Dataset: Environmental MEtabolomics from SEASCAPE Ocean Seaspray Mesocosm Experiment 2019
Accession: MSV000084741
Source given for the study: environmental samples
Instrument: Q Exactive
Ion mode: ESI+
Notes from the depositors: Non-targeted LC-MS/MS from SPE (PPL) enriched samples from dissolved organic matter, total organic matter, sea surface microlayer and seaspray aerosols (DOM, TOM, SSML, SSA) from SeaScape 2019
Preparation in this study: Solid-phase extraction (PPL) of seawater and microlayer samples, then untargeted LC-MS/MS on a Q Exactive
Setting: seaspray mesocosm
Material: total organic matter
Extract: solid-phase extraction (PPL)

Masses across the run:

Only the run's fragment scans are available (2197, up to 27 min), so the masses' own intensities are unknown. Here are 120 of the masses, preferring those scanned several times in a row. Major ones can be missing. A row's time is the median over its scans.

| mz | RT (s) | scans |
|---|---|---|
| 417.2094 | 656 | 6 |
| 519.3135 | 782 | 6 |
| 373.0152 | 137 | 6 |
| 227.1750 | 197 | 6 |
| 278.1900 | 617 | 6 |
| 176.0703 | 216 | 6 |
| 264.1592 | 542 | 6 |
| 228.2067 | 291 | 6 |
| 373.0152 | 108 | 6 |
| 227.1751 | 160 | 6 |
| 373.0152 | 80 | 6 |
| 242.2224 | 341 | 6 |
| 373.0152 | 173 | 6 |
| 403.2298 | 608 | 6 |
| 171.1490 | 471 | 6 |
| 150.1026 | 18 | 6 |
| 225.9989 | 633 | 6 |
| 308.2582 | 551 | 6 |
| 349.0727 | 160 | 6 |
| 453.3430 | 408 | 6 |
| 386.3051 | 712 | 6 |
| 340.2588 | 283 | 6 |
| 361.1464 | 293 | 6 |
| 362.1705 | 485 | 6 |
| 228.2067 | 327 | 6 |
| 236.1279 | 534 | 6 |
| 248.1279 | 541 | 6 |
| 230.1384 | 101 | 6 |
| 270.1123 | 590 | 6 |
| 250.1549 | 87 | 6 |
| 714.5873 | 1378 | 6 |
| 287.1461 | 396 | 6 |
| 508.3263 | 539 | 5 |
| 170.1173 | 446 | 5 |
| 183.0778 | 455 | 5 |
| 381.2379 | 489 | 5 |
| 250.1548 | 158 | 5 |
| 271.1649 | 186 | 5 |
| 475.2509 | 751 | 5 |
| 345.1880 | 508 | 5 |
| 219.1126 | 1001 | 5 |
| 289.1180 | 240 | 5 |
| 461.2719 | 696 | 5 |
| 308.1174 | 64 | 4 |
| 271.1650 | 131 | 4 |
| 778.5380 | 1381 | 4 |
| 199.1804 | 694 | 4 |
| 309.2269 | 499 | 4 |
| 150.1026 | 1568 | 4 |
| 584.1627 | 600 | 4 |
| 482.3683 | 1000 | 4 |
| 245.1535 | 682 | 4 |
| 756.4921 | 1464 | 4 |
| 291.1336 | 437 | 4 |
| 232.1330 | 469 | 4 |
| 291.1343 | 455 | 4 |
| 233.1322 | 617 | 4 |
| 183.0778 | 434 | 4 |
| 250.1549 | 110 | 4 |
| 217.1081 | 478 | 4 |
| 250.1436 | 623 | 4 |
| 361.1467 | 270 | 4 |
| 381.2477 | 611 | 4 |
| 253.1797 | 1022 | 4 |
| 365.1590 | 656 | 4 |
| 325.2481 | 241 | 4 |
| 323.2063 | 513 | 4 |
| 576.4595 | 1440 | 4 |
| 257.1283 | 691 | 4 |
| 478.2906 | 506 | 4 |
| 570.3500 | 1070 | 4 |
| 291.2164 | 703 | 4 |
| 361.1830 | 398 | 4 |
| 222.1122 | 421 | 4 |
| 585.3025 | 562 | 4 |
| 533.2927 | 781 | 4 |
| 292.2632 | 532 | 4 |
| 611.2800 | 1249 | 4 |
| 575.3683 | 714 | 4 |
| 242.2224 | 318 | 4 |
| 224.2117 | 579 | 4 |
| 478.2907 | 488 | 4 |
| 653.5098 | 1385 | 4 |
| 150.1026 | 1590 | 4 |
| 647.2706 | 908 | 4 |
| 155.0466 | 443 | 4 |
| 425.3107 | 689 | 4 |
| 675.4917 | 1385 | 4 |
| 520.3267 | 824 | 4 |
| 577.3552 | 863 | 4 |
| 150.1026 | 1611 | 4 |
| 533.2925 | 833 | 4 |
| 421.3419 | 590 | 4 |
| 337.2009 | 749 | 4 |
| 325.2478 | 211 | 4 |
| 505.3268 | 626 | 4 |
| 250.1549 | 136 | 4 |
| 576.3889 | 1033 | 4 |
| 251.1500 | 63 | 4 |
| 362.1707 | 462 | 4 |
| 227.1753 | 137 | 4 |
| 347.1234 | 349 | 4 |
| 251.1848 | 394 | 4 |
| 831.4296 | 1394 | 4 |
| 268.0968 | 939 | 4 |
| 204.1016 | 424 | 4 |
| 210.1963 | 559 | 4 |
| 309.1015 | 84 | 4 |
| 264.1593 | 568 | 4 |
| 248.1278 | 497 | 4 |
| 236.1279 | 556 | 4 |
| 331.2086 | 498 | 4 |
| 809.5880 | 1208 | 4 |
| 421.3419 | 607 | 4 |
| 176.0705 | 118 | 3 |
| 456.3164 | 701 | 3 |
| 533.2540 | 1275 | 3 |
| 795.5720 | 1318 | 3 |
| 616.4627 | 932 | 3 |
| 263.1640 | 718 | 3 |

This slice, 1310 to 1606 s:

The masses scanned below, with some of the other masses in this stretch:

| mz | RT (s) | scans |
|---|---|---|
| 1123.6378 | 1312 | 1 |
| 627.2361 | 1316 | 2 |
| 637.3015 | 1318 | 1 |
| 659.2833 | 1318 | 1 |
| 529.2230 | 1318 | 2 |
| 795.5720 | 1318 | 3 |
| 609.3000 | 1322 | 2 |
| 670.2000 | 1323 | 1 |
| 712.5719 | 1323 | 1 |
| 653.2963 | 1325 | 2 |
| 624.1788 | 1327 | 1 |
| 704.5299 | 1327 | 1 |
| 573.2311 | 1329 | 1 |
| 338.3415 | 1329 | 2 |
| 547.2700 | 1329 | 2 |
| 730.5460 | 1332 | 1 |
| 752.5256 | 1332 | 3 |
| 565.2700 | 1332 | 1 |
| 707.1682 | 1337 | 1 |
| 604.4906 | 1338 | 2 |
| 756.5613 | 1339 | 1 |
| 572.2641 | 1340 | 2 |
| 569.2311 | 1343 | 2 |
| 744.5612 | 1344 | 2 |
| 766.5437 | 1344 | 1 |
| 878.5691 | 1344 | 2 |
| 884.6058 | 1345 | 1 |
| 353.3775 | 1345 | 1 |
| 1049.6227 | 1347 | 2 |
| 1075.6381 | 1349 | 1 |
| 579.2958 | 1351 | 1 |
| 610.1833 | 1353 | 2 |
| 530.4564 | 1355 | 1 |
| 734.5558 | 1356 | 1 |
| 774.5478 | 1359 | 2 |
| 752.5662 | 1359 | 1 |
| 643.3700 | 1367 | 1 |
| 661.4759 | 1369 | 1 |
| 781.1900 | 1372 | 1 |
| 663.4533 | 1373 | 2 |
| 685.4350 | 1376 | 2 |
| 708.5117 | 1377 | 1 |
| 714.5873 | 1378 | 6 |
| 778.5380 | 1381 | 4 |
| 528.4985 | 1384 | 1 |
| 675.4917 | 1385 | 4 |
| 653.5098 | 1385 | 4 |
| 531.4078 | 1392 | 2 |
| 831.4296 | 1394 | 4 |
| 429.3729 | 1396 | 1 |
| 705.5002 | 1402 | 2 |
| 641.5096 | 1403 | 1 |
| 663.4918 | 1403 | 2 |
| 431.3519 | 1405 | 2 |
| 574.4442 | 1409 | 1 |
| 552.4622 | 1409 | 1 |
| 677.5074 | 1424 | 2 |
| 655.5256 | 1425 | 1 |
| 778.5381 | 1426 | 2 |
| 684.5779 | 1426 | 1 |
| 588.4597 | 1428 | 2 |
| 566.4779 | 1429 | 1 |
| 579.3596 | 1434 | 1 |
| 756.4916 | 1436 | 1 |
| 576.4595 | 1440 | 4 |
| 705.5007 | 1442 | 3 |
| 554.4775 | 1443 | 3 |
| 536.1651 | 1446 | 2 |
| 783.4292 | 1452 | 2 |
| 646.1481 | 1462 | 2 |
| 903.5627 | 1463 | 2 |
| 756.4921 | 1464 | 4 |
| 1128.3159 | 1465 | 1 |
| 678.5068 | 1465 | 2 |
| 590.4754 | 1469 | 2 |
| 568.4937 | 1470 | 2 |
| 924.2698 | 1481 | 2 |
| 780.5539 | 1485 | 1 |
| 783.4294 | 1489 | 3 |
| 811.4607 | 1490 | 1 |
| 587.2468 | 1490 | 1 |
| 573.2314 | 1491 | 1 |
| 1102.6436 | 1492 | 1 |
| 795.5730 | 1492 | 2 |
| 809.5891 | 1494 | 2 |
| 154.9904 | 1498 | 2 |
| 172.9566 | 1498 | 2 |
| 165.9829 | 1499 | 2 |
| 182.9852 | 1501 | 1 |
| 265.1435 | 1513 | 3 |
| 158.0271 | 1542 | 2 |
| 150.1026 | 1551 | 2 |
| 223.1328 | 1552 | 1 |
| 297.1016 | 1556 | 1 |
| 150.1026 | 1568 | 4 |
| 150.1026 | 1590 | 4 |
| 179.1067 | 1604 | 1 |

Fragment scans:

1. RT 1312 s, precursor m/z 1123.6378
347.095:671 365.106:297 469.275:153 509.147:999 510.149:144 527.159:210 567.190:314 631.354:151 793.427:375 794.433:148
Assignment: Formula: undetermined. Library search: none.

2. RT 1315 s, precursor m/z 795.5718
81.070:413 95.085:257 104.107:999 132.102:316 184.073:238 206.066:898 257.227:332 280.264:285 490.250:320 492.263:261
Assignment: Small ions: 132.102 C6H14NO2+, 104.107 C5H14NO+, 95.085 C7H11+, 81.070 C6H9+. Possible markers: 104.107 (choline). Formula: undetermined. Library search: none.

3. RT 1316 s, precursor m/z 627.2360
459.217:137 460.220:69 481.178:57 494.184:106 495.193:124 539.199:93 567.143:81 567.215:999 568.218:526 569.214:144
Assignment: Precursor loses C2H4O2 to 567.215, C5H8O4 to 495.193. Formula: undetermined. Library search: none.

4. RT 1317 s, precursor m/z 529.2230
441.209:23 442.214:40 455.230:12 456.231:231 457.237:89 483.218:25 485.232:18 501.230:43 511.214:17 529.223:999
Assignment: [M+H]+ of C33H28N4O3; a weak lead is Cc1cc(C)c(-c2c3nc(cc4nc(cc5[nH]c(c6c7[nH]c2cc7C(=O)OC6=O)CC5(C)C)C=C4)C=C3)c(C)c1 or something close to it.
Structure candidates for C33H28N4O3 [M+H]+, most likely first: Cc1cc(C)c(-c2c3nc(cc4nc(cc5[nH]c(c6c7[nH]c2cc7C(=O)OC6=O)CC5(C)C)C=C4)C=C3)c(C)c1 (0.30) | C=CC1=C(C)C2=NC1=CC1=NC(=CC3=NC4=C(C(=O)OC(=O)C4=C3C)C3=NC(=C2)C(C)=C3C=CC)C(CC)=C1C (in silico) (0.03) | something else (0.67)
Annotated peaks: 529.223 C33H29N4O3+ (precursor) | 511.214 C33H27N4O2+ | 501.230 C32H29N4O2+ | 485.232 C32H29N4O+ | 483.218 C32H27N4O+ | 456.231 C31H28N4+• | 442.214 C30H26N4+•

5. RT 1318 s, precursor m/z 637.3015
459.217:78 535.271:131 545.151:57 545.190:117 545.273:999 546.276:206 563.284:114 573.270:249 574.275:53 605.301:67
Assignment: Composition C37H41N4O6+; not identified further. A better scan would help confirm this.

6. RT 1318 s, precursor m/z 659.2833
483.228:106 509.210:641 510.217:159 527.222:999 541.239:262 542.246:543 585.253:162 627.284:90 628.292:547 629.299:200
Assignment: Likely formula C37H40N4O6 ([M+Na]+, ion C37H40N4NaO6+). Class: Tetrapyrroles and derivatives. Another ion of the same compound would help confirm this.
Annotated peaks: 510.217 C34H28N3O2+

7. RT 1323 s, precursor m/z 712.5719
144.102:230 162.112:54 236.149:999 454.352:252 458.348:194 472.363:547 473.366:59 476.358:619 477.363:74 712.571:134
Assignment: Best ion formula, uncertain: C41H78NO8+.
Annotated peaks: 712.571 C41H78NO8+ (precursor) | 476.358 C25H50NO7+ | 472.363 C26H50NO6+ | 458.348 C25H48NO6+ | 454.352 C26H48NO5+ | 236.149 C10H22NO5+ | 162.112 C7H16NO3+ | 144.102 C7H14NO2+

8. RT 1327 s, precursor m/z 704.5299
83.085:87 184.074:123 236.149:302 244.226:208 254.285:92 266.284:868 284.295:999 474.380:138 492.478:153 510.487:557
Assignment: [M+H]+ of C38H73NO10; a weak lead is Alpha-Galactouronosylceramide II, CCCCCCCCCCCCCCCC(O)C(COC1OC(C(=O)O)C(O)C(O)C1O)NC(=O)C(O)CCCCCCCCCCCC or something close to it. Class: Sphingolipids.
Annotated peaks: 510.487 C32H64NO3+ | 492.478 C32H62NO2+ | 474.380 C26H52NO6+ | 284.295 C18H38NO+ | 266.284 C18H36N+ | 254.285 C17H36N+ | 244.226 C14H30NO2+ | 236.149 C10H22NO5+ | 83.085 C6H11+

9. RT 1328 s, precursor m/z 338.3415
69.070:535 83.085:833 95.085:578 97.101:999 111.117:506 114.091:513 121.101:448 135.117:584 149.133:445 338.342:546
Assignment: Likely formula C22H43NO ([M+H]+, ion C22H44NO+). Class: Fatty Acyls.
Annotated peaks: 338.342 C22H44NO+ (precursor) | 149.133 C11H17+ | 135.117 C10H15+ | 121.101 C9H13+ | 114.091 C6H12NO+ | 111.117 C8H15+ | 97.101 C7H13+ | 95.085 C7H11+ | 83.085 C6H11+ | 69.070 C5H9+

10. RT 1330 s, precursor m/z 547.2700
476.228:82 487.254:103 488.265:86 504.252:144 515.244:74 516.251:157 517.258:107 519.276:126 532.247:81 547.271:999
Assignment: Best ion formula, uncertain: C34H35N4O3+.

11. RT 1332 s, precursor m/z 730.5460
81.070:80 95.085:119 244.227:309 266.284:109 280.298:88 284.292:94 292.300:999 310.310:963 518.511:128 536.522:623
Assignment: [M+H]+ of C40H75NO10; a weak lead is CCCCCCC=CCCCCCCCCCC(O)C(COC1OC(C(=O)O)C(O)C(O)C1O)NC(=O)C(O)CCCCCCCCCCCC or something close to it.
Structure candidates for C40H75NO10 [M+H]+, most likely first: CCCCCCC=CCCCCCCCCCC(O)C(COC1OC(C(=O)O)C(O)C(O)C1O)NC(=O)C(O)CCCCCCCCCCCC (0.29) | something else (0.71)
Annotated peaks: 310.310 C20H40NO+ | 292.300 C20H38N+ | 266.284 C18H36N+ | 244.227 C14H30NO2+ | 95.085 C7H11+ | 81.070 C6H9+

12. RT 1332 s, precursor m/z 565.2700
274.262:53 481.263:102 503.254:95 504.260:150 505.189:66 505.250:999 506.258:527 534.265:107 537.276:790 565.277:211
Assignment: Precursor loses CO to 537.276, C2H4O2 to 505.250. Formula: undetermined. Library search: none.

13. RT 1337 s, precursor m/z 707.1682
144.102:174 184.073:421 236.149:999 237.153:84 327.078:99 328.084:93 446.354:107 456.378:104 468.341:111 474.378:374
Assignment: Small ions: 144.102 C7H14NO2+. Formula: undetermined. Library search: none.

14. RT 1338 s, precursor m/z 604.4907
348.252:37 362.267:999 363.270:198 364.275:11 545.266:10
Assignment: Likely formula C35H67NO5 ([M+Na]+, ion C35H67NNaO5+). Class: Carboxylic acids and derivatives. Another ion of the same compound would help confirm this.
Annotated peaks: 362.267 C20H37NNaO3+

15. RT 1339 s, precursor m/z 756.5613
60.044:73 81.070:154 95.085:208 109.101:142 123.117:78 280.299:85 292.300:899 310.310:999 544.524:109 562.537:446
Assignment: [M+H]+ of C42H77NO10; a weak lead is CCCCC=CCCCCCCCCC(O)C(=O)NC(COC1OC(C(=O)O)C(O)C(O)C1O)C(O)CCCCCCCCCC=CCCCCCC or something close to it. A better scan would help confirm this.
Structure candidates for C42H77NO10 [M+H]+, most likely first: CCCCC=CCCCCCCCCC(O)C(=O)NC(COC1OC(C(=O)O)C(O)C(O)C1O)C(O)CCCCCCCCCC=CCCCCCC (0.16) | something else (0.84)
Annotated peaks: 310.310 C20H40NO+ | 292.300 C20H38N+ | 280.299 C19H38N+ | 123.117 C9H15+ | 109.101 C8H13+ | 95.085 C7H11+ | 81.070 C6H9+ | 60.044 C2H6NO+

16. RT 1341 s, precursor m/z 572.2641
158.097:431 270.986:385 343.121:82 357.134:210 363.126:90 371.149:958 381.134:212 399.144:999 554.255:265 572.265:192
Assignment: Precursor loses H2O to 554.255. Small ions: 158.097 C11H12N+. Formula: undetermined. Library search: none.

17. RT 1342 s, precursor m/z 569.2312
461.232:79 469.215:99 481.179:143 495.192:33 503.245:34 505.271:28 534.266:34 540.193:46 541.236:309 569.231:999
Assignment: Best ion formula, uncertain: C33H34ClN4O3+.
Structure candidates for C33H33ClN4O3 [M+H]+, most likely first: COC(=O)Cc1c(C)nc2cc3nn2c1N1CCC(C)(C=CC=CCOc2ccc(Cl)cc2-c2cccc-3c2)CC1 (0.15) | something else (0.85)
Annotated peaks: 569.231 C33H34ClN4O3+ (precursor) | 541.236 C32H34ClN4O2+ | 540.193 C31H29ClN4O3+• | 503.245 C32H31N4O2+ | 481.179 C29H26ClN4O+ | 469.215 C29H30ClN4+ | 461.232 C30H29N4O+

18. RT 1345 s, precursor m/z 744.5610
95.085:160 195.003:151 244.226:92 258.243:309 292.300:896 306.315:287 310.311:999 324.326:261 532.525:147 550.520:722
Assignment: Candidate ion formulas, none certain: C41H78NO10+, score 0.82. The first would be C41H77NO10 as [M+H]+. Assuming C41H78NO10+: assigned ions: 550.520 C35H68NO3+, 324.326 C21H42NO+, 310.311 C20H40NO+, 306.315 C21H40N+, 292.300 C20H38N+, 258.243 C15H32NO2+, 244.226 C14H30NO2+, 95.085 C7H11+. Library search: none.

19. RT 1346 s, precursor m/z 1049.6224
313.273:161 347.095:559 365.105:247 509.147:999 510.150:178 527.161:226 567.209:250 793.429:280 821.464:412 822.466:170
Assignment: Formula: undetermined. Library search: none.

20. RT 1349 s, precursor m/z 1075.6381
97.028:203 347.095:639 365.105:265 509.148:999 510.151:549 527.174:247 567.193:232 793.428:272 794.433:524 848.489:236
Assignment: Small ions: 97.028 C5H5O2+. Formula: undetermined. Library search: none.

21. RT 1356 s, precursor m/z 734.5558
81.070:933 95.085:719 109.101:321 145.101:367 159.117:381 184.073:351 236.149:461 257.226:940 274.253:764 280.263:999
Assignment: Ion C43H76NO8+; neutral C43H75NO8, RDBE 7; structure open.
Annotated peaks: 280.263 C18H34NO+ | 274.253 C19H32N+ | 257.226 C19H29+ | 236.149 C10H22NO5+ | 159.117 C12H15+ | 145.101 C11H13+ | 109.101 C8H13+ | 95.085 C7H11+ | 81.070 C6H9+

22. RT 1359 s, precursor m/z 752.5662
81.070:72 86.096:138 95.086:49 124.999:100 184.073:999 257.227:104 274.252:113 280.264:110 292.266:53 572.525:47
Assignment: Small ions: 86.096 C5H12N+, 81.070 C6H9+. Formula: undetermined. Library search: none.

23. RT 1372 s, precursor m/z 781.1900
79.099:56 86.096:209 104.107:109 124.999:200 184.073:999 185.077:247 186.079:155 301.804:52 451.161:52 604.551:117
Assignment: Small ions: 104.107 C5H14NO+, 86.096 C5H12N+. Formula: undetermined. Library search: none.

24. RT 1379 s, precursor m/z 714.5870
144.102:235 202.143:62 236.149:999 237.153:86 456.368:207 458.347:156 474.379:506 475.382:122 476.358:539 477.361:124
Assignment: Best ion formula, uncertain: C41H80NO8+.
Annotated peaks: 476.358 C25H50NO7+ | 474.379 C26H52NO6+ | 458.347 C25H48NO6+ | 456.368 C26H50NO5+ | 236.149 C10H22NO5+ | 202.143 C10H20NO3+ | 144.102 C7H14NO2+

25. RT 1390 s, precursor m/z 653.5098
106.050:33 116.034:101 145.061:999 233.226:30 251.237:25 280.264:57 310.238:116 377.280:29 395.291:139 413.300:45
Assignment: Likely formula C37H68N2O7 ([M+H]+, ion C37H69N2O7+). Class: Carboxylic acids and derivatives.
Structure candidates for C37H68N2O7 [M+H]+, most likely first: CC(C)CCCCCCCC=CCCC(=O)OC(CCCCCCCCCCCC(C)C)CC(=O)NCC(=O)NC(CO)C(=O)O (0.46) | CCCCCC=CCCCCCCCC(=O)OC(CCCCCCCC)CCCCCCCC(=O)NCC(=O)NC(CO)C(=O)O (0.09) | something else (0.45)
Annotated peaks: 413.300 C22H41N2O5+ | 395.291 C22H39N2O4+ | 310.238 C18H32NO3+ | 280.264 C18H34NO+ | 145.061 C5H9N2O3+ | 116.034 C4H6NO3+

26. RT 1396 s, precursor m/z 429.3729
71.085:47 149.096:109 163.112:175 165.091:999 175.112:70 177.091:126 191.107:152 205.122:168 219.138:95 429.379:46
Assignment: Composition C29H49O2+; not identified further. Class: Prenol lipids.
Annotated peaks: 219.138 C14H19O2+ | 205.122 C13H17O2+ | 191.107 C12H15O2+ | 177.091 C11H13O2+ | 175.112 C12H15O+ | 165.091 C10H13O2+ | 163.112 C11H15O+ | 149.096 C10H13O+ | 71.085 C5H11+

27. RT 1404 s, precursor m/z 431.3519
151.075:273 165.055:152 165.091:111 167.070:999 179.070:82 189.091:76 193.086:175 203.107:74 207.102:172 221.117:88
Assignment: Composition C28H47O3+; not identified further. Class: Prenol lipids.
Annotated peaks: 221.117 C13H17O3+ | 207.102 C12H15O3+ | 203.107 C13H15O2+ | 193.086 C11H13O3+ | 189.091 C12H13O2+ | 179.070 C10H11O3+ | 167.070 C9H11O3+ | 165.091 C10H13O2+ | 165.055 C9H9O3+ | 151.075 C9H11O2+

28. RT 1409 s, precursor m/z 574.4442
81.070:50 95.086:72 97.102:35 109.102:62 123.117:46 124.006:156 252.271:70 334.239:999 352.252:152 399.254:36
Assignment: Best ion formula, uncertain: C33H61NNaO5+. A better scan would help confirm this.

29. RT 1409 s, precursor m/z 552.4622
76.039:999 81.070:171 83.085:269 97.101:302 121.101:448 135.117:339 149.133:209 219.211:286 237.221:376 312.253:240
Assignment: Composition C33H62NO5+; not identified further. Class: Carboxylic acids and derivatives.
Annotated peaks: 312.253 C18H34NO3+ | 237.221 C16H29O+ | 219.211 C16H27+ | 149.133 C11H17+ | 135.117 C10H15+ | 121.101 C9H13+ | 97.101 C7H13+ | 83.085 C6H11+ | 81.070 C6H9+ | 76.039 C2H6NO2+

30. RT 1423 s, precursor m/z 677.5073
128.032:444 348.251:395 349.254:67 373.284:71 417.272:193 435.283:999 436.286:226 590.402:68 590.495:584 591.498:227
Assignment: Likely formula C37H70N2O7 ([M+Na]+, ion C37H70N2NaO7+). Class: Carboxylic acids and derivatives.
Structure candidates for C37H70N2O7 [M+Na]+, most likely first: CC(C)CCCCCCCCCCCC(=O)OC(CCCCCCCCCCCC(C)C)CC(=O)NCC(=O)NC(CO)C(=O)O (0.49) | NAGlySer 15:0/17:0, CCCCCCCCCCCCCCC(=O)OC(CCCCCCCC)CCCCCCCC(=O)NCC(=O)NC(CO)C(=O)O (0.06) | CCCC(C)CCCCCCCCCC(CC(=O)NCC(=O)NC(CO)C(=O)O)OC(=O)CCCCCCCCCCCC(C)C (0.05) | something else (0.40)
Annotated peaks: 590.402 C32H57NNaO7+ | 435.283 C22H40N2NaO5+ | 417.272 C22H38N2NaO4+ | 348.251 C19H35NNaO3+ | 128.032 C3H7NNaO3+

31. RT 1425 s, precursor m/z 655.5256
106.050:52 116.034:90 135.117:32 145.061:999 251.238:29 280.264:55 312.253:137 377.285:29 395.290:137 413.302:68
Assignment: Comes out with scan 30, and together they fit one molecule, C37H70N2O7, as [M+Na]+ there and [M+H]+ here. So this ion is probably C37H71N2O7+.
Structure candidates for C37H70N2O7 [M+H]+, most likely first: CC(C)CCCCCCCCCCCC(=O)OC(CCCCCCCCCCCC(C)C)CC(=O)NCC(=O)NC(CO)C(=O)O (0.49) | NAGlySer 15:0/17:0, CCCCCCCCCCCCCCC(=O)OC(CCCCCCCC)CCCCCCCC(=O)NCC(=O)NC(CO)C(=O)O (0.08) | something else (0.43)
Annotated peaks: 413.302 C22H41N2O5+ | 395.290 C22H39N2O4+ | 312.253 C18H34NO3+ | 280.264 C18H34NO+ | 145.061 C5H9N2O3+ | 116.034 C4H6NO3+ | 106.050 C3H8NO3+

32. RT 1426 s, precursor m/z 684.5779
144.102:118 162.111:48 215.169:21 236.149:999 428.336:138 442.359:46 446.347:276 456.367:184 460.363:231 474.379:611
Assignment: DGTS or DGTA betaine lipid; DGTS 30:0; C40H77NO7; [M+H]+.
Annotated peaks: 474.379 C26H52NO6+ | 460.363 C25H50NO6+ | 456.367 C26H50NO5+ | 446.347 C24H48NO6+ | 428.336 C24H46NO5+ | 236.149 C10H22NO5+ | 162.111 C7H16NO3+ | 144.102 C7H14NO2+

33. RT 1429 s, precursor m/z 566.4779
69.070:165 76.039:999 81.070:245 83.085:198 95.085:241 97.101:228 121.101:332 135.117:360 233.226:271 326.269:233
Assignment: Composition C34H64NO5+; not identified further. Class: Carboxylic acids and derivatives.
Annotated peaks: 326.269 C19H36NO3+ | 233.226 C17H29+ | 135.117 C10H15+ | 121.101 C9H13+ | 97.101 C7H13+ | 95.085 C7H11+ | 83.085 C6H11+ | 81.070 C6H9+ | 76.039 C2H6NO2+ | 69.070 C5H9+

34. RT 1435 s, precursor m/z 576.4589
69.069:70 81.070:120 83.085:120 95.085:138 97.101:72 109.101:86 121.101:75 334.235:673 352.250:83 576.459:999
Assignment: Likely formula C33H63NO5 ([M+Na]+, ion C33H63NNaO5+). Class: Carboxylic acids and derivatives.
Structure candidates for C33H63NO5 [M+Na]+, most likely first: NAGly 15:0/16:0, CCCCCCCCCCCCCCC(=O)OC(CCCCCCCC)CCCCCCC(=O)NCC(=O)O (0.27) | CC(C)CCCCCCCCCCCC(=O)OC(CCCCCCCCCCC(C)C)CC(=O)NCC(=O)O (0.07) | something else (0.66)
Annotated peaks: 576.459 C33H63NNaO5+ (precursor) | 334.235 C18H33NNaO3+ | 121.101 C9H13+ | 109.101 C8H13+ | 97.101 C7H13+ | 95.085 C7H11+ | 83.085 C6H11+ | 81.070 C6H9+ | 69.069 C5H9+

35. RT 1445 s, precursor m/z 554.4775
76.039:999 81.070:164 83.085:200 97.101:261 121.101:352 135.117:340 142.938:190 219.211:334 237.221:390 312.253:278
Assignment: Appears at about the same time as scan 34, and together they fit one molecule, C33H63NO5, as [M+Na]+ there and [M+H]+ here. So this ion is probably C33H64NO5+.
Annotated peaks: 312.253 C18H34NO3+ | 237.221 C16H29O+ | 219.211 C16H27+ | 135.117 C10H15+ | 121.101 C9H13+ | 97.101 C7H13+ | 83.085 C6H11+ | 81.070 C6H9+ | 76.039 C2H6NO2+

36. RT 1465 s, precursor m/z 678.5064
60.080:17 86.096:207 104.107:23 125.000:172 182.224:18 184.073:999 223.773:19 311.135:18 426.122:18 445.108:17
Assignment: Level 3: PC 28:0 | C36H72NO8P | [M+H]+.
Annotated peaks: 184.073 C5H15NO4P+ | 125.000 C2H6O4P+ | 86.096 C5H12N+

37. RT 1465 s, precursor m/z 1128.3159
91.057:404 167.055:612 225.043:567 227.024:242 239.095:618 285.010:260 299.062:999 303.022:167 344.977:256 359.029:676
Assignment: Likely siloxane background ion.

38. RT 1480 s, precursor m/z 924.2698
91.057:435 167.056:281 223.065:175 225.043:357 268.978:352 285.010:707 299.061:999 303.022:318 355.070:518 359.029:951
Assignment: Likely siloxane background ion.

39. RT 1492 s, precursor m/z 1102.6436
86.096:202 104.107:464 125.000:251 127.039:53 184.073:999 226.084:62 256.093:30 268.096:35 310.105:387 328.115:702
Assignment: Small ions: 127.039 C6H7O3+, 104.107 C5H14NO+, 86.096 C5H12N+. Possible markers: 104.107 (choline). Formula: undetermined. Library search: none.

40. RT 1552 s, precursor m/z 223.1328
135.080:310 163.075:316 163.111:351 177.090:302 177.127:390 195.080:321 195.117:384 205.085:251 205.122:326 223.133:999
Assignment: Likely formula C13H18O3 ([M+H]+, ion C13H19O3+).
Annotated peaks: 223.133 C13H19O3+ (precursor) | 205.122 C13H17O2+ | 177.127 C12H17O+ | 177.090 C11H13O2+ | 163.111 C11H15O+ | 163.075 C10H11O2+ | 135.080 C9H11O+

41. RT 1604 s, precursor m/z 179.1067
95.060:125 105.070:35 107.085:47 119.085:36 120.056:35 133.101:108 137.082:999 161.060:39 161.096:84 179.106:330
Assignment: Composition C11H15O2+; not identified further. Much of the strong signal is not assigned to this ion.

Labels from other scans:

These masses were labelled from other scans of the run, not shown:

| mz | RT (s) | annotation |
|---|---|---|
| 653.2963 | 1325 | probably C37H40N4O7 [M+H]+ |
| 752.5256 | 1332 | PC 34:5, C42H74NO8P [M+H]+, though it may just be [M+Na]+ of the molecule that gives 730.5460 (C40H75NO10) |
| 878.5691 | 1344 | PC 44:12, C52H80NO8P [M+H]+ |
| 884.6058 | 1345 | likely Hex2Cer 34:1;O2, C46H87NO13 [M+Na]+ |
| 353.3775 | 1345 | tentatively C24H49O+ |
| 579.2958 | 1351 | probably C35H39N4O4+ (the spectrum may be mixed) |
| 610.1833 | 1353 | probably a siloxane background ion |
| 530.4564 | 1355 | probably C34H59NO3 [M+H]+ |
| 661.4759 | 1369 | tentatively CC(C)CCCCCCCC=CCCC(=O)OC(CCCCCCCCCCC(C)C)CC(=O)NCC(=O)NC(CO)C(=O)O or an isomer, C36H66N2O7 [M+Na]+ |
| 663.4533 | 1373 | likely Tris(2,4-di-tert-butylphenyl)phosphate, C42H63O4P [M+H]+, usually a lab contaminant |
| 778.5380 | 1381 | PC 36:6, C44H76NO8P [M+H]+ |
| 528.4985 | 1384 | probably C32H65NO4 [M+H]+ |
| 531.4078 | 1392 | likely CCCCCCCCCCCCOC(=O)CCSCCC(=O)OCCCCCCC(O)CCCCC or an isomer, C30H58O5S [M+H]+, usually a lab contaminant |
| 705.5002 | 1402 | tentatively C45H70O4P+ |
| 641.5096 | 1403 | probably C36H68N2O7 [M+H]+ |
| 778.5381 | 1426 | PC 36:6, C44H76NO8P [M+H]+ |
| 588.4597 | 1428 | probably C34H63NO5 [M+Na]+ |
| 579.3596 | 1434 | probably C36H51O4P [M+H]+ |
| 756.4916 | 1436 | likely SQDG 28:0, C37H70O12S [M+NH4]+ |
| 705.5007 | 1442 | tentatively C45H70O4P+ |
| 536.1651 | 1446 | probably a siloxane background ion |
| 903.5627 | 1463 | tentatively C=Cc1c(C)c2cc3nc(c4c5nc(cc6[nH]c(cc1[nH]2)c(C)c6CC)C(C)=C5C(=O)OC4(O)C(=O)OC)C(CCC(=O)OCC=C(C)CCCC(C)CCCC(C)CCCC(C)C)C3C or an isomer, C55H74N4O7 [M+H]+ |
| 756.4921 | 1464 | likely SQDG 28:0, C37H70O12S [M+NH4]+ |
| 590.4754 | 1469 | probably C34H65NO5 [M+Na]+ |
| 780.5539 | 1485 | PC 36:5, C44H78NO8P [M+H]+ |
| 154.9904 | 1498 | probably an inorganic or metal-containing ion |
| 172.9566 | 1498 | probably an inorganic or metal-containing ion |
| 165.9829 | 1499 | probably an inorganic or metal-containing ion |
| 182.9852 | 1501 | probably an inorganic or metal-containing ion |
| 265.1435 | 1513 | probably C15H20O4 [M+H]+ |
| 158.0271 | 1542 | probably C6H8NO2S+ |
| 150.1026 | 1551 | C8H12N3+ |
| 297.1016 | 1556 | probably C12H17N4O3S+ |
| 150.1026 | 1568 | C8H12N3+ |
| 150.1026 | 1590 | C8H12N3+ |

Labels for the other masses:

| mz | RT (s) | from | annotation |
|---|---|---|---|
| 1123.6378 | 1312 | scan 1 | no label |
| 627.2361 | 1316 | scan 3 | no label |
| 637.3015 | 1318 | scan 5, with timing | probably [M+H]+ of the molecule that gives 659.2833 (C37H40N4O6) |
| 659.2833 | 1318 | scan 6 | probably C37H40N4O6 [M+Na]+ |
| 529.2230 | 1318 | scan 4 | tentatively Cc1cc(C)c(-c2c3nc(cc4nc(cc5[nH]c(c6c7[nH]c2cc7C(=O)OC6=O)CC5(C)C)C=C4)C=C3)c(C)c1 or an isomer, C33H28N4O3 [M+H]+ |
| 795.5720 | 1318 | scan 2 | no label |
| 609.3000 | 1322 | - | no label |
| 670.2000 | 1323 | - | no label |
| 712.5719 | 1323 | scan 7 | tentatively C41H78NO8+ |
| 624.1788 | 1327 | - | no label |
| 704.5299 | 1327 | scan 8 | tentatively Alpha-Galactouronosylceramide II or an isomer, C38H73NO10 [M+H]+ |
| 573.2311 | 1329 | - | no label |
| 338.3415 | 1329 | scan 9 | probably C22H43NO [M+H]+ |
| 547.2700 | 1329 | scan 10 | tentatively C34H35N4O3+ |
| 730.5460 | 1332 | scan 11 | tentatively CCCCCCC=CCCCCCCCCCC(O)C(COC1OC(C(=O)O)C(O)C(O)C1O)NC(=O)C(O)CCCCCCCCCCCC or an isomer, C40H75NO10 [M+H]+ |
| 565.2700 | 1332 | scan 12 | no label |
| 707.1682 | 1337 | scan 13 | no label |
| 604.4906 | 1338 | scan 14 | probably C35H67NO5 [M+Na]+ |
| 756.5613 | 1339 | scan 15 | tentatively CCCCC=CCCCCCCCCC(O)C(=O)NC(COC1OC(C(=O)O)C(O)C(O)C1O)C(O)CCCCCCCCCC=CCCCCCC or an isomer, C42H77NO10 [M+H]+ |
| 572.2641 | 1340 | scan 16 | no label |
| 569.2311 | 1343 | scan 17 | tentatively C33H34ClN4O3+ |
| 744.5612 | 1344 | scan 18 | no label |
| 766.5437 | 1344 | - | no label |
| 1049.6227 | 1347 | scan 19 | no label |
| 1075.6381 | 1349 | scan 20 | no label |
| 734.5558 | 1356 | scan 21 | C43H76NO8+ |
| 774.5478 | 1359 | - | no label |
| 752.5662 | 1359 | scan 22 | no label |
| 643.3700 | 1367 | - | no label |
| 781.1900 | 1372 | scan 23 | no label |
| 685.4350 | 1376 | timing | probably [M+Na]+ of the molecule that gives 663.4533 (likely Tris(2,4-di-tert-butylphenyl)phosphate), usually a lab contaminant |
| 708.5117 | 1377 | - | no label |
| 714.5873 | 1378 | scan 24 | tentatively C41H80NO8+ |
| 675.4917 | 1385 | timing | probably [M+Na]+ of the molecule that gives 653.5098 (C37H68N2O7) |
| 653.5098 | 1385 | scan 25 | probably C37H68N2O7 [M+H]+ |
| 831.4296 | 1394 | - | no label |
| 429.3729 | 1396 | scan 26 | C29H49O2+ |
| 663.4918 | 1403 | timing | probably [M+Na]+ of the molecule that gives 641.5096 (C36H68N2O7) |
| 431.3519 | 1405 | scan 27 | C28H47O3+ |
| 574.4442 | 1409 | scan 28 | tentatively C33H61NNaO5+ |
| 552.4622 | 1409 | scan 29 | C33H62NO5+ |
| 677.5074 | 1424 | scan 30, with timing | probably [M+Na]+ of the molecule that gives 655.5256 (C37H70N2O7) |
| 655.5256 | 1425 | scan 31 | probably C37H70N2O7 [M+H]+ |
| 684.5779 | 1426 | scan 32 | DGTS 30:0, C40H77NO7 [M+H]+ |
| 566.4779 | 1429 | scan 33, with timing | probably [M+H]+ of the molecule that gives 588.4597 (C34H63NO5) |
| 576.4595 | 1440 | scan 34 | probably C33H63NO5 [M+Na]+ |
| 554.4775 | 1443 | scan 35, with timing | probably [M+H]+ of the molecule that gives 576.4595 (C33H63NO5) |
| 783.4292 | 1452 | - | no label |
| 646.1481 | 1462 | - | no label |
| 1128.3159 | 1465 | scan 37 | probably a siloxane background ion |
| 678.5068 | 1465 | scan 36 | PC 28:0, C36H72NO8P [M+H]+ |
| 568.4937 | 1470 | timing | probably [M+H]+ of the molecule that gives 590.4754 (C34H65NO5) |
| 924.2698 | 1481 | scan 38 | probably a siloxane background ion |
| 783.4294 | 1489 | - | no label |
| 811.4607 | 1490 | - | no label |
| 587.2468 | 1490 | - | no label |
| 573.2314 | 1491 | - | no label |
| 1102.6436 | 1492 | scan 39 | no label |
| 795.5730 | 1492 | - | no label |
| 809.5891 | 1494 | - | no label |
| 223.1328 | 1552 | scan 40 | probably C13H18O3 [M+H]+ |
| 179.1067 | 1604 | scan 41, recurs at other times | probably C11H15O2+ (the spectrum may be mixed) (perhaps background, or a peak's tail) |

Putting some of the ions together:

- At 1318 s, 2 masses probably come from one molecule, C37H40N4O6: 659.2833 [M+Na]+ and 637.3015 [M+H]+.
- At 1373 s, 2 masses probably come from one molecule, likely Tris(2,4-di-tert-butylphenyl)phosphate (C42H63O4P), usually a lab contaminant: 663.4533 [M+H]+ and 685.4350 [M+Na]+.
- At 1385 s, 2 masses probably come from one molecule, C37H68N2O7: 653.5098 [M+H]+ and 675.4917 [M+Na]+.
- At 1403 s, 2 masses probably come from one molecule, C36H68N2O7: 641.5096 [M+H]+ and 663.4918 [M+Na]+.
- At 1425 s, 2 masses probably come from one molecule, C37H70N2O7: 655.5256 [M+H]+ and 677.5074 [M+Na]+.
- At 1428 s, 2 masses probably come from one molecule, C34H63NO5: 588.4597 [M+Na]+ and 566.4779 [M+H]+.
- At 1440 s, 2 masses probably come from one molecule, C33H63NO5: 576.4595 [M+Na]+ and 554.4775 [M+H]+.
- At 1469 s, 2 masses probably come from one molecule, C34H65NO5: 590.4754 [M+Na]+ and 568.4937 [M+H]+.